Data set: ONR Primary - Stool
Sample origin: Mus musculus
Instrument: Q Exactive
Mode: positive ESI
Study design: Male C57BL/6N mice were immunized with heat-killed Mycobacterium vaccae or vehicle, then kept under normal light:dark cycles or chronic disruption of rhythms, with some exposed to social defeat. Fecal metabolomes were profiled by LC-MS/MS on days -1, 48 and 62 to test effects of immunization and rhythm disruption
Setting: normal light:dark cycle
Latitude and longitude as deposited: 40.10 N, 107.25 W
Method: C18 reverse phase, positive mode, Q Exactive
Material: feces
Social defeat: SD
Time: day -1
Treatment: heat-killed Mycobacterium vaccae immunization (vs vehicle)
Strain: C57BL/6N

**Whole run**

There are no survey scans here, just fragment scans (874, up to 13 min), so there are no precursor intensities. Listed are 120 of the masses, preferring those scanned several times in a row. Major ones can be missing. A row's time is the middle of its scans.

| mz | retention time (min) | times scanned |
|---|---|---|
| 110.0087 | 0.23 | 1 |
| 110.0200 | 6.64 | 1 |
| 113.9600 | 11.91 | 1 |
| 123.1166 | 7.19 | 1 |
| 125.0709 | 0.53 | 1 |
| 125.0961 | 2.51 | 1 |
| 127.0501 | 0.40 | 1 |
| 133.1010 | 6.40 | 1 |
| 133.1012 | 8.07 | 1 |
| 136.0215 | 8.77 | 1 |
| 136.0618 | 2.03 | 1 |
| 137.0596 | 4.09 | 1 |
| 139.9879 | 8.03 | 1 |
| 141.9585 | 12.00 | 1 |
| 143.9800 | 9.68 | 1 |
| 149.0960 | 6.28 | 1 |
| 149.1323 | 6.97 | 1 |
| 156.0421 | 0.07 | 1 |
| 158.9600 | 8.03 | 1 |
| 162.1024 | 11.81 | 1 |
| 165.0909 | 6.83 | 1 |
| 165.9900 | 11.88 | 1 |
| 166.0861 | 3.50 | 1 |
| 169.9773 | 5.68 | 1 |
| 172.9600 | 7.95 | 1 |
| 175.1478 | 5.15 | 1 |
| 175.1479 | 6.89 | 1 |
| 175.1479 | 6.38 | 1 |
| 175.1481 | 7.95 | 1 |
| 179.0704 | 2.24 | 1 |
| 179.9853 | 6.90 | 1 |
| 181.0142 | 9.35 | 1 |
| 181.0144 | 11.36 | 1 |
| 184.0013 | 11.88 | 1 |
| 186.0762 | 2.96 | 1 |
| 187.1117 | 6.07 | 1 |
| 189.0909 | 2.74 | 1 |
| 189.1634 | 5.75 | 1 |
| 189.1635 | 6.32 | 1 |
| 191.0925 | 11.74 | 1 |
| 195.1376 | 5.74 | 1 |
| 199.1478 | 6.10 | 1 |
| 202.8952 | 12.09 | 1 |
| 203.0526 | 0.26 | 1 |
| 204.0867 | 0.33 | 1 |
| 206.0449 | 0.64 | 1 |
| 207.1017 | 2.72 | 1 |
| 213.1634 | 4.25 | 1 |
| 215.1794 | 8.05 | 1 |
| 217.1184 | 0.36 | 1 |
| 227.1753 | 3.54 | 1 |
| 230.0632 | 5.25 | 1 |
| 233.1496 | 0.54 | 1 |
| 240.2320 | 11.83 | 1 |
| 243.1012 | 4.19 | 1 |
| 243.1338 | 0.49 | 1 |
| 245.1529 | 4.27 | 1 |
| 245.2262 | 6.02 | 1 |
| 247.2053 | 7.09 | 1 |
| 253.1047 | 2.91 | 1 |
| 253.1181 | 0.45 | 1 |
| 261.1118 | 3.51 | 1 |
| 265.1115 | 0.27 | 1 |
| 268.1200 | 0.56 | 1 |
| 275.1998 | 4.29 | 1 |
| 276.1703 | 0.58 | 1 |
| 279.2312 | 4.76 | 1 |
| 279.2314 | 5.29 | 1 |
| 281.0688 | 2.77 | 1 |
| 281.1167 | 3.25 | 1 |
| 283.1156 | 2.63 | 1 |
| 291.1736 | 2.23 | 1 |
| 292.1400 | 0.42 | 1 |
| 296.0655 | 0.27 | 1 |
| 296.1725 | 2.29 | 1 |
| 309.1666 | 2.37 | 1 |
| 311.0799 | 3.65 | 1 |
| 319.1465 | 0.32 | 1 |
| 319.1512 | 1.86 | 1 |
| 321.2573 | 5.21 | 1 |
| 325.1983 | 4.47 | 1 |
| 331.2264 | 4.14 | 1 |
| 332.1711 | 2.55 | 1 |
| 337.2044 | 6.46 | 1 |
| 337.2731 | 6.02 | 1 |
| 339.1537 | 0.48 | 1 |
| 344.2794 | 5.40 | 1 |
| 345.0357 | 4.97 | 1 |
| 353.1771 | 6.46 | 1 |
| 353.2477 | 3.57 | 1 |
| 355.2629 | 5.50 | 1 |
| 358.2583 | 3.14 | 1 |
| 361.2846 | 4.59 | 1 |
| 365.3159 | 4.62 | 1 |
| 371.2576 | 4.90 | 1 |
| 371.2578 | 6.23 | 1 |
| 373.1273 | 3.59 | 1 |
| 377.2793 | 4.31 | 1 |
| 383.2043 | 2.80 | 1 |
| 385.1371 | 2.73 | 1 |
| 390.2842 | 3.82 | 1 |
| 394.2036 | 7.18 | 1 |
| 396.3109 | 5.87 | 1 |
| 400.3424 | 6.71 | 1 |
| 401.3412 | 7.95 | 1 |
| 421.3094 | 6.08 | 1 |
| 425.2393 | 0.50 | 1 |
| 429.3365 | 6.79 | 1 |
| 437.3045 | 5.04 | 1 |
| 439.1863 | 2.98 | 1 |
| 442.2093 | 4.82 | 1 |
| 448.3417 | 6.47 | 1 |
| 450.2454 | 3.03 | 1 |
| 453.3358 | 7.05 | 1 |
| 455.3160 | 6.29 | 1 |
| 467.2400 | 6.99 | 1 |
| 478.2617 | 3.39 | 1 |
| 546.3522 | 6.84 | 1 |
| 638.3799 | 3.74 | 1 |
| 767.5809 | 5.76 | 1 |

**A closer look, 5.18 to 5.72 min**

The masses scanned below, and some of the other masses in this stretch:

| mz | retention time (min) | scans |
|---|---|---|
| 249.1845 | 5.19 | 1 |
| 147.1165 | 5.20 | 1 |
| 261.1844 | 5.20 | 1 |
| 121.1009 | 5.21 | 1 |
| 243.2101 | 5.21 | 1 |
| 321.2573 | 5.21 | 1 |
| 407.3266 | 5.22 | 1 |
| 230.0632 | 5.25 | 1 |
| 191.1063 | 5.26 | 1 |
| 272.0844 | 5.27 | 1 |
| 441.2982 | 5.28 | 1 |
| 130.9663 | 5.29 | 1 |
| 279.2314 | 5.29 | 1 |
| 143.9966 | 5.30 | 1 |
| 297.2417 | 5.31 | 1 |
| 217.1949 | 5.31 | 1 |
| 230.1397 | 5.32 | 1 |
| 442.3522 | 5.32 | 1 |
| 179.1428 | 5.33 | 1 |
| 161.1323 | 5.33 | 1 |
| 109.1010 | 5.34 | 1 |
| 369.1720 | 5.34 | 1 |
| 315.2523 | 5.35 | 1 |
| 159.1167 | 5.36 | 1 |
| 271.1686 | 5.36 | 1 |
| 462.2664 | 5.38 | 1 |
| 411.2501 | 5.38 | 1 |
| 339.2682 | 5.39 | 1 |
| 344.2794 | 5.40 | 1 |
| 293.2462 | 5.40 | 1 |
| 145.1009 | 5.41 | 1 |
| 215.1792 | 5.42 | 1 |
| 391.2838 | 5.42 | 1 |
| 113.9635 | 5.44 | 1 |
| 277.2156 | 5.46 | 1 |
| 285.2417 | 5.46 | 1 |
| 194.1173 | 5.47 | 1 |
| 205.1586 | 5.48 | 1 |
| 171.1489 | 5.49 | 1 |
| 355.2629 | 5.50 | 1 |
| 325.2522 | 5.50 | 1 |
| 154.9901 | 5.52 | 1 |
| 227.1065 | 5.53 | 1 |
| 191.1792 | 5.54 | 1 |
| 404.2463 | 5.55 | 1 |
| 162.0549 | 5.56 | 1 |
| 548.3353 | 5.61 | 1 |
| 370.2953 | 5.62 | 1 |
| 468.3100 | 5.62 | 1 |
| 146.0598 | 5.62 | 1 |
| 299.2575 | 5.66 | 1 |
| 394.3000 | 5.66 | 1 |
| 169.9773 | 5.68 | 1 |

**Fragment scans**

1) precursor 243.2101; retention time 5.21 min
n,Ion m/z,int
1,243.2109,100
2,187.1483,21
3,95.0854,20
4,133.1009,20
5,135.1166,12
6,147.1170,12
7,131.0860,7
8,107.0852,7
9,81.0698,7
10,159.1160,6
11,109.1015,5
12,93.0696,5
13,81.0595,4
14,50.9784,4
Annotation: Tentative composition C18H27+. A better scan would help confirm this.
Fragment ions:
  m/z 81.0698 C6H9+ loss of C12H18
  m/z 93.0696 C7H9+ loss of C11H18
  m/z 95.0854 C7H11+ loss of C11H16
  m/z 107.0852 C8H11+ loss of C10H16
  m/z 109.1015 C8H13+ loss of C10H14
  m/z 131.0860 C10H11+ loss of C8H16
  m/z 133.1009 C10H13+ loss of C8H14
  m/z 135.1166 C10H15+ loss of C8H12
  m/z 147.1170 C11H15+ loss of C7H12
  m/z 159.1160 C12H15+ loss of C6H12
  m/z 187.1483 C14H19+ loss of C4H8
  m/z 243.2109 C18H27+ precursor

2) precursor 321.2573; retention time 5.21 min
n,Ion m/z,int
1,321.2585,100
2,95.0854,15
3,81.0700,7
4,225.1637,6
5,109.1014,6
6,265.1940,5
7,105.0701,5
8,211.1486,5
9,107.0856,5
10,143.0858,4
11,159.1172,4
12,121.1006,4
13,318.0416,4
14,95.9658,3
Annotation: Tentative composition C24H33+.
Fragment ions:
  m/z 81.0700 C6H9+
  m/z 95.0854 C7H11+
  m/z 105.0701 C8H9+
  m/z 107.0856 C8H11+
  m/z 109.1014 C8H13+
  m/z 121.1006 C9H13+
  m/z 143.0858 C11H11+ loss of C13H22
  m/z 159.1172 C12H15+ loss of C12H18
  m/z 211.1486 C16H19+ loss of C8H14
  m/z 225.1637 C17H21+ loss of C7H12
  m/z 321.2585 C24H33+ precursor

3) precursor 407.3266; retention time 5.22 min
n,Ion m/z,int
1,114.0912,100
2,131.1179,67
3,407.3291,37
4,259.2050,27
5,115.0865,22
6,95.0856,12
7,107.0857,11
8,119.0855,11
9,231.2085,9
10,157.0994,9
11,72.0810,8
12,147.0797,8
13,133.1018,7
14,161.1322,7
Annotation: Composition C24H43N2O3+; not identified further.
Fragment ions:
  m/z 72.0810 C4H10N+
  m/z 95.0856 C7H11+
  m/z 107.0857 C8H11+
  m/z 114.0912 C6H12NO+
  m/z 115.0865 C5H11N2O+
  m/z 119.0855 C9H11+
  m/z 131.1179 C6H15N2O+
  m/z 133.1018 C10H13+
  m/z 147.0797 C10H11O+
  m/z 161.1322 C12H17+
  m/z 259.2050 C18H27O+ loss of C6H16N2O2
  m/z 407.3291 C24H43N2O3+ precursor

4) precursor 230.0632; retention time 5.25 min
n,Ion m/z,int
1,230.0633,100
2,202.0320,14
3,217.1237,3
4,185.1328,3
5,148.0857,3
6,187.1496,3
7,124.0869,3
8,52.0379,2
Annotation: Composition C13H12NOS+; not identified further. A better scan would help confirm this.

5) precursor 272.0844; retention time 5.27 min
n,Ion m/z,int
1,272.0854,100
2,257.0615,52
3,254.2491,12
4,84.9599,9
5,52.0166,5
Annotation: C14H14N3OS+; most likely C14H13N3OS as [M+H]+. No structure assigned. A better scan would help confirm this.
Fragment ions:
  m/z 257.0615 C13H11N3OS+•
  m/z 272.0854 C14H14N3OS+ precursor
Possible structures for C14H13N3OS [M+H]+ (probability):
  COc1cc(SC)ccc1-c1nc2ncccc2[nH]1, p=16%
  COc1cc(SC)ccc1-c1nc2ccncc2[nH]1, p=4%
  COc1c(-c2nc3ccncc3[nH]2)ccc(C)c1S, p=3%
  none of these, p=77%

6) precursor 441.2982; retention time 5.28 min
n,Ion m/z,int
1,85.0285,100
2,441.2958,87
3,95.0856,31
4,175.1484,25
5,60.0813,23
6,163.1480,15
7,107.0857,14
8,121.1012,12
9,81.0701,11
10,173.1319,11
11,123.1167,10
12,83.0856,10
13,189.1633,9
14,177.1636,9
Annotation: Small ions: 173.1319 C13H17+, 163.1480 C12H19+, 123.1167 C9H15+, 121.1012 C9H13+, 107.0857 C8H11+, 95.0856 C7H11+, 85.0285 C4H5O2+, 83.0856 C6H11+, 81.0701 C6H9+, 60.0813 C3H10N+. Possible markers: 85.0285 (the acylcarnitine marker).

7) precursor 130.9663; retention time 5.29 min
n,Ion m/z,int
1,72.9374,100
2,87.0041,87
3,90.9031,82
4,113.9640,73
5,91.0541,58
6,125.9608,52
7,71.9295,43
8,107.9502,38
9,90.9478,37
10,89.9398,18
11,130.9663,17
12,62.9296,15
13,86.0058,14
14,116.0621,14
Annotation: Likely inorganic or metal-containing ion.

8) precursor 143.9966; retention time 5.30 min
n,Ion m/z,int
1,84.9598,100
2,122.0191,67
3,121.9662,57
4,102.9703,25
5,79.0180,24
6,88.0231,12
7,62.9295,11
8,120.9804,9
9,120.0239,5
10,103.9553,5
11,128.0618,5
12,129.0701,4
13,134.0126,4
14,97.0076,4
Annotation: Likely inorganic or metal-containing ion.

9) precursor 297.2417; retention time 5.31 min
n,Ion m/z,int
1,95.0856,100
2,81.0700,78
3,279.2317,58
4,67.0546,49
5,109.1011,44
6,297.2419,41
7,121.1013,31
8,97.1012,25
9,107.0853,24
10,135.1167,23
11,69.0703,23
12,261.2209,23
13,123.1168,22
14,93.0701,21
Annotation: Tentatively the lipid FA 18:1;O2 (C18H34O4, [M+H-H2O]+).
Fragment ions:
  m/z 67.0546 C5H7+
  m/z 69.0703 C5H9+
  m/z 81.0700 C6H9+
  m/z 93.0701 C7H9+
  m/z 95.0856 C7H11+
  m/z 97.1012 C7H13+
  m/z 107.0853 C8H11+ loss of C10H22O3
  m/z 109.1011 C8H13+ loss of C10H20O3
  m/z 121.1013 C9H13+ loss of C9H20O3
  m/z 123.1168 C9H15+ loss of C9H18O3
  m/z 135.1167 C10H15+ loss of C8H18O3
  m/z 261.2209 C18H29O+ loss of 2 H2O
  m/z 279.2317 C18H31O2+ loss of H2O
  m/z 297.2419 C18H33O3+ precursor

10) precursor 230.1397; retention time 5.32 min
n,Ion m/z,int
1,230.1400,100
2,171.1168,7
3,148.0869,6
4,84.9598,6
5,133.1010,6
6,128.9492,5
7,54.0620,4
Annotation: Tentative composition C12H16N5+. A better scan would help confirm this.

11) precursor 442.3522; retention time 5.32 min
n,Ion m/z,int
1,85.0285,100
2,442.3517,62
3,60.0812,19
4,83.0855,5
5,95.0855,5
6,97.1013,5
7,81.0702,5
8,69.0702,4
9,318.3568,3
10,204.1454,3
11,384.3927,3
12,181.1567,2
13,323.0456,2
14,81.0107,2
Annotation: [M+H]+ of CAR 18:1;O, C25H47NO5 (rule-based lipid annotation).
Fragment ions:
  m/z 60.0812 C3H10N+
  m/z 69.0702 C5H9+
  m/z 81.0702 C6H9+
  m/z 83.0855 C6H11+
  m/z 85.0285 C4H5O2+
  m/z 95.0855 C7H11+
  m/z 97.1013 C7H13+
  m/z 442.3517 C25H48NO5+ precursor

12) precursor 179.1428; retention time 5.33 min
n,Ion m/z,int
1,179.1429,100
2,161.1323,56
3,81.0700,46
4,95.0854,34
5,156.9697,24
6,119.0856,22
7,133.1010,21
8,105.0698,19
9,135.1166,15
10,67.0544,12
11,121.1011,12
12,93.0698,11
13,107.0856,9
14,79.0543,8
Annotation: Composition C12H19O+; not identified further.
Fragment ions:
  m/z 67.0544 C5H7+ loss of C7H12O
  m/z 79.0543 C6H7+ loss of C6H12O
  m/z 81.0700 C6H9+ loss of C6H10O
  m/z 93.0698 C7H9+ loss of C5H10O
  m/z 95.0854 C7H11+ loss of C5H8O
  m/z 105.0698 C8H9+ loss of C4H10O
  m/z 107.0856 C8H11+ loss of C4H8O
  m/z 119.0856 C9H11+ loss of C3H8O
  m/z 121.1011 C9H13+ loss of C3H6O
  m/z 133.1010 C10H13+ loss of C2H6O
  m/z 135.1166 C10H15+ loss of C2H4O
  m/z 161.1323 C12H17+ loss of H2O
  m/z 179.1429 C12H19O+ precursor

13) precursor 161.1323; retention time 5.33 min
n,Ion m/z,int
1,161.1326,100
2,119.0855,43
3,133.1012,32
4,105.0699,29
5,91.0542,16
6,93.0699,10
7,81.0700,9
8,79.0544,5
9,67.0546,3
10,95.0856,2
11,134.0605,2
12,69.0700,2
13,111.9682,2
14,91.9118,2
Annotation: Composition C12H17+; not identified further.
Fragment ions:
  m/z 67.0546 C5H7+ loss of C7H10
  m/z 69.0700 C5H9+ loss of C7H8
  m/z 79.0544 C6H7+ loss of C6H10
  m/z 81.0700 C6H9+ loss of C6H8
  m/z 91.0542 C7H7+ loss of C5H10
  m/z 93.0699 C7H9+ loss of C5H8
  m/z 95.0856 C7H11+ loss of C5H6
  m/z 105.0699 C8H9+ loss of C4H8
  m/z 119.0855 C9H11+ loss of C3H6
  m/z 133.1012 C10H13+ loss of C2H4
  m/z 161.1326 C12H17+ precursor

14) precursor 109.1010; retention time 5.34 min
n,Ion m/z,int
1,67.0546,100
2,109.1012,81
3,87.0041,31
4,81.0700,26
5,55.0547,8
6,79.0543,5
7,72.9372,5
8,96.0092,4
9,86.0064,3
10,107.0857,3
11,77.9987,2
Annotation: Composition C8H13+; not identified further.
Fragment ions:
  m/z 55.0547 C4H7+ loss of C4H6
  m/z 67.0546 C5H7+ loss of C3H6
  m/z 79.0543 C6H7+ loss of C2H6
  m/z 81.0700 C6H9+ loss of C2H4
  m/z 109.1012 C8H13+ precursor

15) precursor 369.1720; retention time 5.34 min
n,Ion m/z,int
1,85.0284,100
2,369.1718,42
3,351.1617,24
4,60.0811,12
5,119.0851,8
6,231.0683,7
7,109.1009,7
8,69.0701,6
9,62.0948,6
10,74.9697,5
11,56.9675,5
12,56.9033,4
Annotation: Tentative composition C19H29O5S+. A better scan would help confirm this.
Fragment ions:
  m/z 69.0701 C5H9+
  m/z 85.0284 C4H5O2+
  m/z 109.1009 C8H13+
  m/z 119.0851 C9H11+
  m/z 231.0683 C10H15O4S+ loss of C9H14O
  m/z 351.1617 C19H27O4S+ loss of H2O
  m/z 369.1718 C19H29O5S+ precursor

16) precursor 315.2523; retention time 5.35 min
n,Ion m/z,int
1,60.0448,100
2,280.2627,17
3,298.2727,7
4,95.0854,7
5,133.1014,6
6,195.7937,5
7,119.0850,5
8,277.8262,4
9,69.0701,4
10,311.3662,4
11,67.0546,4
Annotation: Tentative composition C18H35O4+. This ion alone may not settle the call. Much of the strong signal is not assigned to this ion.

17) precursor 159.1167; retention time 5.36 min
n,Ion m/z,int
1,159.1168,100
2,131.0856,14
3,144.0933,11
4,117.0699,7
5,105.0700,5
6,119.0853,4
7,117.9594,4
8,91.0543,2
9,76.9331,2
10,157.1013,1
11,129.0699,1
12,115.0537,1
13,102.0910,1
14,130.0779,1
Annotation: Composition C12H15+; not identified further.
Fragment ions:
  m/z 91.0543 C7H7+ loss of C5H8
  m/z 105.0700 C8H9+ loss of C4H6
  m/z 115.0537 C9H7+ loss of C3H8
  m/z 117.0699 C9H9+ loss of C3H6
  m/z 119.0853 C9H11+ loss of C3H4
  m/z 129.0699 C10H9+ loss of C2H6
  m/z 131.0856 C10H11+ loss of C2H4
  m/z 144.0933 C11H12+•
  m/z 159.1168 C12H15+ precursor

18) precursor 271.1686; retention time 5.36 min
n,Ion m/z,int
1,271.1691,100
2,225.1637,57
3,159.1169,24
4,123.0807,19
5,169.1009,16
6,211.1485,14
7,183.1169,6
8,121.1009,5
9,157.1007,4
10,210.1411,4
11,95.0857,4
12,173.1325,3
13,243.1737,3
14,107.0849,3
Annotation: Composition C18H23O2+; not identified further.
Fragment ions:
  m/z 95.0857 C7H11+ loss of C11H12O2
  m/z 107.0849 C8H11+ loss of C10H12O2
  m/z 121.1009 C9H13+ loss of C9H10O2
  m/z 123.0807 C8H11O+ loss of C10H12O
  m/z 157.1007 C12H13+ loss of C6H10O2
  m/z 159.1169 C12H15+ loss of C6H8O2
  m/z 169.1009 C13H13+ loss of C5H10O2
  m/z 173.1325 C13H17+ loss of C5H6O2
  m/z 183.1169 C14H15+ loss of C4H8O2
  m/z 211.1485 C16H19+ loss of C2H4O2
  m/z 225.1637 C17H21+ loss of CH2O2
  m/z 243.1737 C17H23O+ loss of CO
  m/z 271.1691 C18H23O2+ precursor

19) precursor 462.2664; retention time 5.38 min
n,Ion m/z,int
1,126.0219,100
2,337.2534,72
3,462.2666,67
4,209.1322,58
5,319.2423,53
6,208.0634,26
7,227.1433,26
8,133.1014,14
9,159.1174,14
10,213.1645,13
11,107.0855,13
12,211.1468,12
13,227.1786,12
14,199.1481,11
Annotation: Tentative composition C26H40NO4S+.
Fragment ions:
  m/z 107.0855 C8H11+
  m/z 126.0219 C2H8NO3S+
  m/z 133.1014 C10H13+
  m/z 159.1174 C12H15+
  m/z 199.1481 C15H19+
  m/z 208.0634 C7H14NO4S+
  m/z 209.1322 C16H17+
  m/z 213.1645 C16H21+
  m/z 227.1433 C16H19O+
  m/z 227.1786 C17H23+
  m/z 319.2423 C24H31+
  m/z 337.2534 C24H33O+ loss of C2H7NO3S
  m/z 462.2666 C26H40NO4S+ precursor

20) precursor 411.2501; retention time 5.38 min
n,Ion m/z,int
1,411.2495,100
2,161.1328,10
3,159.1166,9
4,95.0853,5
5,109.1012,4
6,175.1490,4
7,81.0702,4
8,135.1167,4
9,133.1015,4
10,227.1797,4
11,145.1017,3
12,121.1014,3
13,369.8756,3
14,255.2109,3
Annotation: Tentative composition C24H36NaO4+. A better scan would help confirm this.
Fragment ions:
  m/z 81.0702 C6H9+
  m/z 95.0853 C7H11+
  m/z 109.1012 C8H13+
  m/z 121.1014 C9H13+
  m/z 133.1015 C10H13+
  m/z 135.1167 C10H15+
  m/z 145.1017 C11H13+
  m/z 159.1166 C12H15+
  m/z 161.1328 C12H17+
  m/z 175.1490 C13H19+
  m/z 227.1797 C17H23+ loss of C7H13NaO4
  m/z 255.2109 C19H27+ loss of C5H9NaO4
  m/z 411.2495 C24H36NaO4+ precursor

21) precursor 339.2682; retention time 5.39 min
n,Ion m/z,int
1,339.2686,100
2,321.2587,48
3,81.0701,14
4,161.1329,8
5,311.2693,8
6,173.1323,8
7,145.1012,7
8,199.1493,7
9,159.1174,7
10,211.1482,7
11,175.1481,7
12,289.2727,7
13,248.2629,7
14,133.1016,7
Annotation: Tentative composition C24H35O+.
Fragment ions:
  m/z 81.0701 C6H9+
  m/z 133.1016 C10H13+
  m/z 145.1012 C11H13+ loss of C13H22O
  m/z 159.1174 C12H15+ loss of C12H20O
  m/z 161.1329 C12H17+ loss of C12H18O
  m/z 173.1323 C13H17+ loss of C11H18O
  m/z 175.1481 C13H19+ loss of C11H16O
  m/z 211.1482 C16H19+ loss of C8H16O
  m/z 321.2587 C24H33+ loss of H2O
  m/z 339.2686 C24H35O+ precursor

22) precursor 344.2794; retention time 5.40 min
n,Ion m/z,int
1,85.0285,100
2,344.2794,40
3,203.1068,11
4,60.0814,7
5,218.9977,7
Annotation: Composition C19H38NO4+; not identified further.
Fragment ions:
  m/z 60.0814 C3H10N+
  m/z 85.0285 C4H5O2+
  m/z 344.2794 C19H38NO4+ precursor

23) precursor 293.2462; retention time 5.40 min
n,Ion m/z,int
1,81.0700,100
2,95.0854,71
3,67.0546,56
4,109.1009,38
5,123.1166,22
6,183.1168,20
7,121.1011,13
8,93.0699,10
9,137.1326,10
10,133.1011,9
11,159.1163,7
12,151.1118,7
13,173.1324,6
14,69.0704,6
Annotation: Composition C19H33O2+; not identified further.
Fragment ions:
  m/z 67.0546 C5H7+
  m/z 69.0704 C5H9+
  m/z 81.0700 C6H9+
  m/z 93.0699 C7H9+
  m/z 95.0854 C7H11+ loss of C12H22O2
  m/z 109.1009 C8H13+ loss of C11H20O2
  m/z 121.1011 C9H13+ loss of C10H20O2
  m/z 123.1166 C9H15+ loss of C10H18O2
  m/z 133.1011 C10H13+ loss of C9H20O2
  m/z 137.1326 C10H17+ loss of C9H16O2
  m/z 151.1118 C10H15O+ loss of C9H18O
  m/z 159.1163 C12H15+

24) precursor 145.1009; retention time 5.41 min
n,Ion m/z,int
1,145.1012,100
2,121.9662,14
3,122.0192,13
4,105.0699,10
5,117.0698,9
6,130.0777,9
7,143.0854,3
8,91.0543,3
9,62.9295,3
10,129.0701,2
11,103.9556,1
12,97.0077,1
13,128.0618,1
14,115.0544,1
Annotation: Composition C11H13+; not identified further. A better scan would help confirm this.

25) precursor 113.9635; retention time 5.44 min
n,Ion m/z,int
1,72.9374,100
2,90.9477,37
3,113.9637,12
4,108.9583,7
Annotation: Reads as iron adduct ion (FeC2H4NO+).

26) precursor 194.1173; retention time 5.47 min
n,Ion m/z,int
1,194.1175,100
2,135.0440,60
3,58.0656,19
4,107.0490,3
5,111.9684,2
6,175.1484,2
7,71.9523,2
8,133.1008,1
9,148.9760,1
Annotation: [M]+ of C11H16NO2; best candidate, uncertain: (4-carboxyphenyl)methyl-trimethylazanium, C[N+](C)(C)Cc1ccc(C(=O)O)cc1.
Fragment ions:
  m/z 58.0656 C3H8N+ loss of C8H8O2
  m/z 107.0490 C7H7O+ loss of C4H9NO
  m/z 135.0440 C8H7O2+ loss of C3H9N
  m/z 194.1175 C11H16NO2+ precursor
Possible structures for C11H16NO2 [M]+ (probability):
  (4-carboxyphenyl)methyl-trimethylazanium, C[N+](C)(C)Cc1ccc(C(=O)O)cc1, p=58%
  (3-carboxyphenyl)methyl-trimethylazanium, C[N+](C)(C)Cc1cccc(C(=O)O)c1, p=6%
  none of these, p=36%

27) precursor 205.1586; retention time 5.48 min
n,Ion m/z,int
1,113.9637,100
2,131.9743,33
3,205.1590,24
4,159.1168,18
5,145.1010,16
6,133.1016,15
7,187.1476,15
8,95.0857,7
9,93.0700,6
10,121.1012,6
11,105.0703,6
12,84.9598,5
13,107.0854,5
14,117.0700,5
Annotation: Composition C14H21O+; not identified further. Much of the strong signal is not assigned to this ion.

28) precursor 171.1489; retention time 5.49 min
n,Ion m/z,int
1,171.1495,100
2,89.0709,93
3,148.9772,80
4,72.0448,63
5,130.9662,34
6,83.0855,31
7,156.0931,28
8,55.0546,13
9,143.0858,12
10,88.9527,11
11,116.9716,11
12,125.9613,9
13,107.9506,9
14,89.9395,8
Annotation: Tentatively 3-Cyclohexyl-1,1-dimethylurea, CN(C)C(=O)NC1CCCCC1 or a related isomer (C9H18N2O, [M+H]+).
Fragment ions:
  m/z 55.0546 C4H7+ loss of C5H12N2O
  m/z 72.0448 C3H6NO+ loss of C6H13N
  m/z 83.0855 C6H11+ loss of C3H8N2O
  m/z 89.0709 C3H9N2O+ loss of C6H10
  m/z 171.1495 C9H19N2O+ precursor
Possible structures for C9H18N2O [M+H]+ (probability):
  3-Cyclohexyl-1,1-dimethylurea, CN(C)C(=O)NC1CCCCC1, p=46%
  none of these, p=54%

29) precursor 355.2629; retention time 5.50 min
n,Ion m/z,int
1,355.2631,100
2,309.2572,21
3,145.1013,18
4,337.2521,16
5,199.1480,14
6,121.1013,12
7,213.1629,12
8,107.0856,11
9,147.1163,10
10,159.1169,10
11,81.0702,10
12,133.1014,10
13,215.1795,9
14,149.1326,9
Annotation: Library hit: 12-Ketolithocholic acid; C24H38O4; [M+H-2H2O]+; C(C)(CCC(=O)O)C1CCC2C3CCC4CC(O)CCC4(C)C3CC(=O)C12C.
Fragment ions:
  m/z 107.0856 C8H11+
  m/z 121.1013 C9H13+
  m/z 133.1014 C10H13+
  m/z 145.1013 C11H13+
  m/z 147.1163 C11H15+
  m/z 149.1326 C11H17+
  m/z 159.1169 C12H15+ loss of C12H20O2
  m/z 199.1480 C15H19+ loss of C9H16O2
  m/z 213.1629 C16H21+ loss of C8H14O2
  m/z 215.1795 C16H23+ loss of C8H12O2
  m/z 309.2572 C23H33+ loss of CH2O2
  m/z 337.2521 C24H33O+ loss of H2O
  m/z 355.2631 C24H35O2+ precursor

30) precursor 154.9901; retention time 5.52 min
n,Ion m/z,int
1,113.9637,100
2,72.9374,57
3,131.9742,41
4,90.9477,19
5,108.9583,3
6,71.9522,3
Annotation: Likely inorganic or metal-containing ion.

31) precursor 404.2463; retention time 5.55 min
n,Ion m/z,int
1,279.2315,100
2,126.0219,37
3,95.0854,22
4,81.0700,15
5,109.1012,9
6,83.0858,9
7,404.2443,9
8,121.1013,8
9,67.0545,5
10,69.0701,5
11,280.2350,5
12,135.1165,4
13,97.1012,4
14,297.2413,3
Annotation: Tentatively the lipid FA 18:2;O amide of taurine (C20H37NO5S, [M+H]+).
Fragment ions:
  m/z 67.0545 C5H7+
  m/z 69.0701 C5H9+
  m/z 81.0700 C6H9+
  m/z 83.0858 C6H11+
  m/z 95.0854 C7H11+
  m/z 97.1012 C7H13+
  m/z 109.1012 C8H13+
  m/z 121.1013 C9H13+
  m/z 126.0219 C2H8NO3S+
  m/z 135.1165 C10H15+
  m/z 279.2315 C18H31O2+ loss of C2H7NO3S
  m/z 404.2443 C20H38NO5S+ precursor

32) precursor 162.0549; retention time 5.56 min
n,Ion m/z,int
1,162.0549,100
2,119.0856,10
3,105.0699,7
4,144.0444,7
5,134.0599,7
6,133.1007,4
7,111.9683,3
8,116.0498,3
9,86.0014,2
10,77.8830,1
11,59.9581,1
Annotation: C9H8NO2+; most likely C9H7NO2 as [M+H]+. No structure assigned.

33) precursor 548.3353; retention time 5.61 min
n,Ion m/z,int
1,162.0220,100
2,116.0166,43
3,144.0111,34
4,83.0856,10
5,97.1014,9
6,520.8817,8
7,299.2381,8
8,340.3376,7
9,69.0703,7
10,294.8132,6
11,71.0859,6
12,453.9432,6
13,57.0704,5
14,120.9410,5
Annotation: Small ions: 97.1014 C7H13+, 83.0856 C6H11+, 71.0859 C5H11+, 69.0703 C5H9+, 57.0704 C4H9+.

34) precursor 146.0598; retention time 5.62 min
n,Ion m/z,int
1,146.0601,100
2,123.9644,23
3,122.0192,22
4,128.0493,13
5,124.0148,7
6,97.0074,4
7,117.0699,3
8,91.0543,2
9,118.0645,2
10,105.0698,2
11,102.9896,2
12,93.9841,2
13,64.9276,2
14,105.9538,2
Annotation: Composition C9H8NO+; not identified further.

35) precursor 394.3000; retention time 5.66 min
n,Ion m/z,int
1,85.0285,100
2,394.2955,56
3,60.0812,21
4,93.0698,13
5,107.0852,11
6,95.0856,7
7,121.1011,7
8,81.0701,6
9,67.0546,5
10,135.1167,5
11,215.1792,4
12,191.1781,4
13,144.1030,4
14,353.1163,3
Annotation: Small ions: 135.1167 C10H15+, 121.1011 C9H13+, 107.0852 C8H11+, 95.0856 C7H11+, 93.0698 C7H9+, 85.0285 C4H5O2+, 81.0701 C6H9+, 67.0546 C5H7+, 60.0812 C3H10N+. Possible markers: 85.0285 (the acylcarnitine marker).

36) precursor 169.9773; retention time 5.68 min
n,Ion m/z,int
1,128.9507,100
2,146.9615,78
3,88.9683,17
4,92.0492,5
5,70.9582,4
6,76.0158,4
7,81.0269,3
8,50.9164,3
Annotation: Likely inorganic or metal-containing ion.

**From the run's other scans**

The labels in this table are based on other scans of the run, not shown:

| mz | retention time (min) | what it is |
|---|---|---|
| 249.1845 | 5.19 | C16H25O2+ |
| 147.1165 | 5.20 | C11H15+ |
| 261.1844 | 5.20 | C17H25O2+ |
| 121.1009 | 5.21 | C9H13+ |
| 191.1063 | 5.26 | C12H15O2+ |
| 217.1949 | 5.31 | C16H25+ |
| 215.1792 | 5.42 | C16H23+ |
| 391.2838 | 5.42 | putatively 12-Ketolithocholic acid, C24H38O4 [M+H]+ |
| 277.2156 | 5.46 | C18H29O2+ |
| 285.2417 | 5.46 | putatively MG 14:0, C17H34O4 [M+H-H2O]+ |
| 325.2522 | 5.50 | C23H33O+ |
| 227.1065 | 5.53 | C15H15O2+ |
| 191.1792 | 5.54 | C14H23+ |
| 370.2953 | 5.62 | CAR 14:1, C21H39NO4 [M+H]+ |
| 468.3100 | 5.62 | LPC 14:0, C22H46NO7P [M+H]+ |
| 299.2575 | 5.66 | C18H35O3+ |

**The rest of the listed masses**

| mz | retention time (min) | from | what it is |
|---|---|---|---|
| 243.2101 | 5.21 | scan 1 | tentatively C18H27+ |
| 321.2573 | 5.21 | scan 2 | tentatively C24H33+ |
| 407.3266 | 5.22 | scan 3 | C24H43N2O3+ |
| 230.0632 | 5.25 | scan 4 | probably C13H12NOS+ |
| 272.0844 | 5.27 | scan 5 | probably C14H13N3OS [M+H]+ |
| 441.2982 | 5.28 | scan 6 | unassigned |
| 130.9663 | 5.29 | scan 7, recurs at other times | probably an inorganic or metal-containing ion (perhaps background, or a peak's tail) |
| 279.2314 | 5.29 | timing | probably [M+H-2H2O]+ of the molecule that gives 297.2417 (tentatively FA 18:1;O2) |
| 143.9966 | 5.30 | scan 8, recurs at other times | probably an inorganic or metal-containing ion (perhaps background, or a peak's tail) |
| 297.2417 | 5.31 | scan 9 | tentatively FA 18:1;O2, C18H34O4 [M+H-H2O]+ |
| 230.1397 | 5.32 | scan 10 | tentatively C12H16N5+ |
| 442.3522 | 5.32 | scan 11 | CAR 18:1;O, C25H47NO5 [M+H]+ |
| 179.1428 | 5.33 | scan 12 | C12H19O+ |
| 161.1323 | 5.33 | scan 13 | C12H17+ |
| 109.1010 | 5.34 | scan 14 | C8H13+ |
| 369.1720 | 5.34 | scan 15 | tentatively C19H29O5S+ |
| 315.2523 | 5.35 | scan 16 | tentatively C18H35O4+ (the spectrum may be mixed) |
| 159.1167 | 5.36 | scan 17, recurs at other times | C12H15+ (perhaps background, or a peak's tail) |
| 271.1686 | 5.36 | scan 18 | C18H23O2+ |
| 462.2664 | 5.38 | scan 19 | tentatively C26H40NO4S+ |
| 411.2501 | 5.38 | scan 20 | tentatively C24H36NaO4+ |
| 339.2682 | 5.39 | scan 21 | tentatively C24H35O+ |
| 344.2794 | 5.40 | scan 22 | C19H38NO4+ |
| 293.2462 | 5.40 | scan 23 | C19H33O2+ |
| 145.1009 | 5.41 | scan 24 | probably C11H13+ |
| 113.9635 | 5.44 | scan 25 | probably an iron adduct ion |
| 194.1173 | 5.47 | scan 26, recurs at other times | tentatively (4-carboxyphenyl)methyl-trimethylazanium, C11H16NO2 [M]+, usually a lab contaminant (perhaps background, or a peak's tail) |
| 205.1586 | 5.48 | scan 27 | probably C14H21O+ (the spectrum may be mixed) |
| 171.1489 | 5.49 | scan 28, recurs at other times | tentatively 3-Cyclohexyl-1,1-dimethylurea or an isomer, C9H18N2O [M+H]+ (perhaps background, or a peak's tail) |
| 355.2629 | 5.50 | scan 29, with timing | probably [M+H-2H2O]+ of the molecule that gives 391.2838 (putatively 12-Ketolithocholic acid) |
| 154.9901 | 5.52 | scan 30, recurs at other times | probably an inorganic or metal-containing ion (perhaps background, or a peak's tail) |
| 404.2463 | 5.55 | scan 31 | tentatively FA 18:2;O amide of taurine, C20H37NO5S [M+H]+ |
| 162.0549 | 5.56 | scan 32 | probably C9H7NO2 [M+H]+ |
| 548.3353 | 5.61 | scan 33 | unassigned |
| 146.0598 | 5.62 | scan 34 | probably C9H8NO+ |
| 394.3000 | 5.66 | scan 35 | unassigned |
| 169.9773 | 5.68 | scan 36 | probably an inorganic or metal-containing ion |

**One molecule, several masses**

- At 5.31 min, 2 masses probably come from one molecule, tentatively FA 18:1;O2 (C18H34O4): 297.2417 [M+H-H2O]+ and 279.2314 [M+H-2H2O]+.
- At 5.42 min, 2 masses probably come from one molecule, putatively 12-Ketolithocholic acid (C24H38O4): 391.2838 [M+H]+ and 355.2629 [M+H-2H2O]+.